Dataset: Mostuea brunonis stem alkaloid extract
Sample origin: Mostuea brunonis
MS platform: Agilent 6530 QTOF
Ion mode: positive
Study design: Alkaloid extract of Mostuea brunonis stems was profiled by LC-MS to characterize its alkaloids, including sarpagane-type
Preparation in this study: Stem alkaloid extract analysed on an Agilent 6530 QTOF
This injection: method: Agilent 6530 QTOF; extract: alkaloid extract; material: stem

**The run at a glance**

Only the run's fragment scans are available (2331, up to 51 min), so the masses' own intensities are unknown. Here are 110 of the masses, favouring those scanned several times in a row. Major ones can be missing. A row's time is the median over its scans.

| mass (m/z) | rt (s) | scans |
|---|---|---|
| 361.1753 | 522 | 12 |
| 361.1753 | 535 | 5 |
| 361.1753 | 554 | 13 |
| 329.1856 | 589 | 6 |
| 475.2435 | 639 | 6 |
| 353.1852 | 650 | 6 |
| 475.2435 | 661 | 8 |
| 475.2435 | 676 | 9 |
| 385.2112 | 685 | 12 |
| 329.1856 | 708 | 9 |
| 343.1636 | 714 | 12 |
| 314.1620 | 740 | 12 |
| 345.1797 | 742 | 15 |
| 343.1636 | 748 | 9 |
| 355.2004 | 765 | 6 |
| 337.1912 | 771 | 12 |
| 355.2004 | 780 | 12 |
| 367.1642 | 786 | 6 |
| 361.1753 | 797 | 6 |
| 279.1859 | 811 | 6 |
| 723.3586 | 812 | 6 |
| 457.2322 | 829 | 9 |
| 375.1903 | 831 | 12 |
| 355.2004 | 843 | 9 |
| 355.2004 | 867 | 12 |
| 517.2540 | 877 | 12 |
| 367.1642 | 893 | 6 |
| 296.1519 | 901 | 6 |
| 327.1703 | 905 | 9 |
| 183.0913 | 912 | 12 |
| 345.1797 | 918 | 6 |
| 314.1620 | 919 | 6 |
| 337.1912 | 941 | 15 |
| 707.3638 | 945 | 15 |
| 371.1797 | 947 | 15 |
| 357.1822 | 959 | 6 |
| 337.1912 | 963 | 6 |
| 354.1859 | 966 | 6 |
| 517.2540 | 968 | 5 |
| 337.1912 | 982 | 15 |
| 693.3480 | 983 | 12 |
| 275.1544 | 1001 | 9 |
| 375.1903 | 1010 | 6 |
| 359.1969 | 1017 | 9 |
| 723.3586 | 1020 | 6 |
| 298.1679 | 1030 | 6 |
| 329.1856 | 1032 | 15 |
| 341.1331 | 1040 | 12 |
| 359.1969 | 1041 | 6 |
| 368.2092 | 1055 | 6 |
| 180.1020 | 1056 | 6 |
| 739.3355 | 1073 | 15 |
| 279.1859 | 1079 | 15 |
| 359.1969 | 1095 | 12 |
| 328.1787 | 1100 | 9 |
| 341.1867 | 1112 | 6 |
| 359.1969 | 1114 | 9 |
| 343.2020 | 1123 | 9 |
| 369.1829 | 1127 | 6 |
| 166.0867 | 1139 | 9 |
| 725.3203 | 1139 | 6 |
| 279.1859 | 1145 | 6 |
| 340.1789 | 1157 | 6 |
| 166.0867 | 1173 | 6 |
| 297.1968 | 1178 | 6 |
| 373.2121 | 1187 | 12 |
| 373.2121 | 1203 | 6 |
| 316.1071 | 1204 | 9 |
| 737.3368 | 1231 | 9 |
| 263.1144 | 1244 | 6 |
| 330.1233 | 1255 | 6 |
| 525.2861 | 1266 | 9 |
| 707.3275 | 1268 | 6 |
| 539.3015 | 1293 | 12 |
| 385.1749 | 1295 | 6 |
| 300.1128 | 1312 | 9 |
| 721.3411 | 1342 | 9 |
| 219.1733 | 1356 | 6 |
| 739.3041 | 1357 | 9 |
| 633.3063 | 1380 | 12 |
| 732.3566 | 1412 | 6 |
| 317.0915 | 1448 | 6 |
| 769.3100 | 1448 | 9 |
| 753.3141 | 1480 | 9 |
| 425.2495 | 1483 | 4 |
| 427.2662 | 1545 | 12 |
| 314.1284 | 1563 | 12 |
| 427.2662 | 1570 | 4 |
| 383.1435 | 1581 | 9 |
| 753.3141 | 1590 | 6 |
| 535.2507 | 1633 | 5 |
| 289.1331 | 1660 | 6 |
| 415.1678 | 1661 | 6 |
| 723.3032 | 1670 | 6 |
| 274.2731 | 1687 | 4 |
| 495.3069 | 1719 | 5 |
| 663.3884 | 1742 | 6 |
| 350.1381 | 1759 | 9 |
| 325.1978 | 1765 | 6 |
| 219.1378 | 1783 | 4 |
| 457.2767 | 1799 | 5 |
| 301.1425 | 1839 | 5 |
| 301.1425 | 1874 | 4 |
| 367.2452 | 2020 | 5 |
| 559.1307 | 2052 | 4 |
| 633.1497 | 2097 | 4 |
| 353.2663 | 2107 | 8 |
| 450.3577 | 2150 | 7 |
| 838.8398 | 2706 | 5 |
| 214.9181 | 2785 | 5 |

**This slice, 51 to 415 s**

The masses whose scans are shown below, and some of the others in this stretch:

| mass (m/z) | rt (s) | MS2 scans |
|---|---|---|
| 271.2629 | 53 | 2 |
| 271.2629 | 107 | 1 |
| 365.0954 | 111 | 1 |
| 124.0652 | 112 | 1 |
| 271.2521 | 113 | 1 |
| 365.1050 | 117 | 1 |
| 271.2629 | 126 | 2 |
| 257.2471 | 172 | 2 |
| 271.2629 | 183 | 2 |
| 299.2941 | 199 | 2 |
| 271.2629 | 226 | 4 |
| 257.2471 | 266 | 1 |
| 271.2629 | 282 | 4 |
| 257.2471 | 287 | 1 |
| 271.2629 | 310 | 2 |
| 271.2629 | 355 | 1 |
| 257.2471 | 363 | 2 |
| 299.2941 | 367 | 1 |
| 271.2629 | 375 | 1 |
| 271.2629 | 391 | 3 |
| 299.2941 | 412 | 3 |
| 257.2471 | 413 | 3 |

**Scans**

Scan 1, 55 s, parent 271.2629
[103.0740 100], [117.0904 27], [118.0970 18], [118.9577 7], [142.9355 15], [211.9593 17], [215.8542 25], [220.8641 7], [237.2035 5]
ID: Tentative composition C17H35O2+.
Peak assignments: 103.0740 C5H11O2+ | 117.0904 C6H13O2+
Structure candidates for C17H34O2 [M+H]+, most likely first: Ethyl pentadecanoate, CCCCCCCCCCCCCCC(=O)OCC, p=20% | Methyl hexadecanoate, CCCCCCCCCCCCCCCC(=O)OC, p=5% | not listed, p=75%

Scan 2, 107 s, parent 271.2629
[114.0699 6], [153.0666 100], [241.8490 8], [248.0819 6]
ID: Tentative composition C17H35O2+. Much of the strong signal is not assigned to this ion.

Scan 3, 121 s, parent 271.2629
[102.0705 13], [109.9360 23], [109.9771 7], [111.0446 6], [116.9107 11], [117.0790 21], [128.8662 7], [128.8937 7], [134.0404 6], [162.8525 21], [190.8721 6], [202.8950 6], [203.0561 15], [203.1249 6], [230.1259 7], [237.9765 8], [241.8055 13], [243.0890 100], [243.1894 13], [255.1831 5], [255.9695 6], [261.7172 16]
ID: Tentative composition C17H35O2+. A better scan would help confirm this. Much of the strong signal is not assigned to this ion.

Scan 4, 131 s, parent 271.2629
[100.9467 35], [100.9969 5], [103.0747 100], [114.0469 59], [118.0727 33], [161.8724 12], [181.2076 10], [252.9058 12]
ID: Ion C17H35O2+, likely [M+H]+ of C17H34O2; structure open.

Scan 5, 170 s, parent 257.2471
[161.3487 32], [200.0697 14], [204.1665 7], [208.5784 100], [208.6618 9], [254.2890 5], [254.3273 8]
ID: Tentative composition C16H33O2+. Much of the strong signal is not assigned to this ion.

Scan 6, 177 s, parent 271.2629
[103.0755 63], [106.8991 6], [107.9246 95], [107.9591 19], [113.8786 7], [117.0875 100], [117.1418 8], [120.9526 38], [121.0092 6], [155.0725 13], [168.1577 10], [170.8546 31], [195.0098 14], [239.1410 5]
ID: Tentative composition C17H35O2+. Much of the strong signal is not assigned to this ion.

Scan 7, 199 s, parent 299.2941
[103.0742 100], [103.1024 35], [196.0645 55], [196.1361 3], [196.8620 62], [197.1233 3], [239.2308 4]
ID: Ion C19H39O2+, likely [M+H]+ of C19H38O2; structure open. Much of the strong signal is not assigned to this ion.

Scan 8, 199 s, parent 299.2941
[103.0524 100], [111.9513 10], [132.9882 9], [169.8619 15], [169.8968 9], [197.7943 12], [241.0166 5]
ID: Tentative composition C19H39O2+. A better scan would help confirm this. Much of the strong signal is not assigned to this ion.

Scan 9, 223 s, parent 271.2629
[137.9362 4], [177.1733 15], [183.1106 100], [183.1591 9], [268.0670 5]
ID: Tentative composition C17H35O2+. Much of the strong signal is not assigned to this ion.

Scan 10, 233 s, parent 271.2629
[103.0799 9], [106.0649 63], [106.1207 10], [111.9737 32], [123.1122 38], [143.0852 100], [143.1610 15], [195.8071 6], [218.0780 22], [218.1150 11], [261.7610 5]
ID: Not annotated.

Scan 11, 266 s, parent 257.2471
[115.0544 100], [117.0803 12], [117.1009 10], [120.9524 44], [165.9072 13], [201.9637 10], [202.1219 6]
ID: Tentative composition C16H33O2+.

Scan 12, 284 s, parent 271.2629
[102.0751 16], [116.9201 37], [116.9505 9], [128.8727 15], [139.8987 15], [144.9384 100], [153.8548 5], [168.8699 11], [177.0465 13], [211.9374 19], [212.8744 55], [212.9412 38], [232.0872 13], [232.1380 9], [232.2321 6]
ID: Tentative composition C17H35O2+. A better scan would help confirm this. Much of the strong signal is not assigned to this ion.

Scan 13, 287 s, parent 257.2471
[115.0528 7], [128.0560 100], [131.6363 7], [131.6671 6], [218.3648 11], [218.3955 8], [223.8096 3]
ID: Tentative composition C16H33O2+. Much of the strong signal is not assigned to this ion.

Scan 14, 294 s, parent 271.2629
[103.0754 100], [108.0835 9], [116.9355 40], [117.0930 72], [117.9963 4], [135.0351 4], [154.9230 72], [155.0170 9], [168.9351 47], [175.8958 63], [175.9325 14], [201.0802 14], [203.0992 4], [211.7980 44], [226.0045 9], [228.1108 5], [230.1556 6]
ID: Ion C17H35O2+, likely [M+H]+ of C17H34O2; structure open. Much of the strong signal is not assigned to this ion.

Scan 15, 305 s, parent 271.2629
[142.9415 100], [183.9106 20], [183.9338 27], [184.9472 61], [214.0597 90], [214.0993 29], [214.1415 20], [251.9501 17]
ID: Tentative composition C17H35O2+. A better scan would help confirm this. Much of the strong signal is not assigned to this ion.

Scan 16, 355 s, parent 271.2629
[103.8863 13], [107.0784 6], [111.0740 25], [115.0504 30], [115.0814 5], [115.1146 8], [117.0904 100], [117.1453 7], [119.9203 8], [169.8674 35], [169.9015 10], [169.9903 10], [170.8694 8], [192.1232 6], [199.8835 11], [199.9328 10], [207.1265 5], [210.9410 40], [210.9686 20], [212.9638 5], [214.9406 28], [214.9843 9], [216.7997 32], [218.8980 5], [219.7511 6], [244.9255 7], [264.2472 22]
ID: Tentative composition C17H35O2+. Much of the strong signal is not assigned to this ion.

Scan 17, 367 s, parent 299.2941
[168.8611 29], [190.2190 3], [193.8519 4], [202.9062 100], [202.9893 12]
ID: Tentative composition C19H39O2+. Much of the strong signal is not assigned to this ion.

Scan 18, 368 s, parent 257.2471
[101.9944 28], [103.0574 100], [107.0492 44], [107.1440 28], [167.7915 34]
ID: Tentative composition C16H33O2+. Much of the strong signal is not assigned to this ion.

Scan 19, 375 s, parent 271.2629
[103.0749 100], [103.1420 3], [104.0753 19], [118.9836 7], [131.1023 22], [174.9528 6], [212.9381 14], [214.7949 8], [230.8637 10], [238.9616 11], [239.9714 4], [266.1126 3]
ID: Ion C17H35O2+, likely [M+H]+ of C17H34O2; structure open.
Peak assignments: 103.0749 C5H11O2+
Structure candidates for C17H34O2 [M+H]+, most likely first: Ethyl pentadecanoate, CCCCCCCCCCCCCCC(=O)OCC, p=11% | Methyl hexadecanoate, CCCCCCCCCCCCCCCC(=O)OC, p=8% | decyl heptanoate, CCCCCCCCCCOC(=O)CCCCCC, p=3% | dodecyl pentanoate, CCCCCCCCCCCCOC(=O)CCCC, p=3% | 10-methylundecyl pentanoate, CCCCC(=O)OCCCCCCCCCC(C)C, p=3% | not listed, p=72%

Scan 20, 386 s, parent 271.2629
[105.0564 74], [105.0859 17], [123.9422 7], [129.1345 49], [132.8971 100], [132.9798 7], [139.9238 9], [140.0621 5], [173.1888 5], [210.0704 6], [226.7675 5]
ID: Tentative composition C17H35O2+. A better scan would help confirm this. Much of the strong signal is not assigned to this ion.

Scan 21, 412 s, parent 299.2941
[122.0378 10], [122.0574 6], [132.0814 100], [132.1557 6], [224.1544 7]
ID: Tentative composition C19H39O2+. Much of the strong signal is not assigned to this ion.

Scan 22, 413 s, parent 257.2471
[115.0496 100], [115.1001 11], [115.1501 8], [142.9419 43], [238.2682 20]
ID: Tentative composition C16H33O2+. Much of the strong signal is not assigned to this ion.

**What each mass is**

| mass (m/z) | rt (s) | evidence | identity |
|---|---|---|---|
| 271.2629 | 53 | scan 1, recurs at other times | tentatively C17H35O2+ (perhaps background, or a peak's tail) |
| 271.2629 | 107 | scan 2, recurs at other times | tentatively C17H35O2+ (the spectrum may be mixed) (perhaps background, or a peak's tail) |
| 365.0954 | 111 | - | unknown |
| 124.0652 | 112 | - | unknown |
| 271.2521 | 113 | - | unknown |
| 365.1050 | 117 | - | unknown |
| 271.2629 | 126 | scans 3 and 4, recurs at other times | probably C17H34O2 [M+H]+ (perhaps background, or a peak's tail) |
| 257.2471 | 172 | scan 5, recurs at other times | tentatively C16H33O2+ (the spectrum may be mixed) (perhaps background, or a peak's tail) |
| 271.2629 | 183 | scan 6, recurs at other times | tentatively C17H35O2+ (the spectrum may be mixed) (perhaps background, or a peak's tail) |
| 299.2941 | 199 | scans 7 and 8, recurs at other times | probably C19H38O2 [M+H]+ (the spectrum may be mixed) (perhaps background, or a peak's tail) |
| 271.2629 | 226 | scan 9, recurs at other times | tentatively C17H35O2+ (the spectrum may be mixed) (perhaps background, or a peak's tail) |
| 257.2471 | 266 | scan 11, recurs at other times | tentatively C16H33O2+ (perhaps background, or a peak's tail) |
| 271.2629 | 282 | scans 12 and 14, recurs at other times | probably C17H34O2 [M+H]+ (the spectrum may be mixed) (perhaps background, or a peak's tail) |
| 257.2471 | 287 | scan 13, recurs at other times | tentatively C16H33O2+ (the spectrum may be mixed) (perhaps background, or a peak's tail) |
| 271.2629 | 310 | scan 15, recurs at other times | tentatively C17H35O2+ (the spectrum may be mixed) (perhaps background, or a peak's tail) |
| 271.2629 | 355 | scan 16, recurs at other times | tentatively C17H35O2+ (the spectrum may be mixed) (perhaps background, or a peak's tail) |
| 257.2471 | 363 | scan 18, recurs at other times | tentatively C16H33O2+ (the spectrum may be mixed) (perhaps background, or a peak's tail) |
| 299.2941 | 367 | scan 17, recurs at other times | tentatively C19H39O2+ (the spectrum may be mixed) (perhaps background, or a peak's tail) |
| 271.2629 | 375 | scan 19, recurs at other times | probably C17H34O2 [M+H]+ (perhaps background, or a peak's tail) |
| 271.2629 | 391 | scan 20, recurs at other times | tentatively C17H35O2+ (the spectrum may be mixed) (perhaps background, or a peak's tail) |
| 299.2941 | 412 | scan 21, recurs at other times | tentatively C19H39O2+ (the spectrum may be mixed) (perhaps background, or a peak's tail) |
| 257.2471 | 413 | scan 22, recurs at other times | tentatively C16H33O2+ (the spectrum may be mixed) (perhaps background, or a peak's tail) |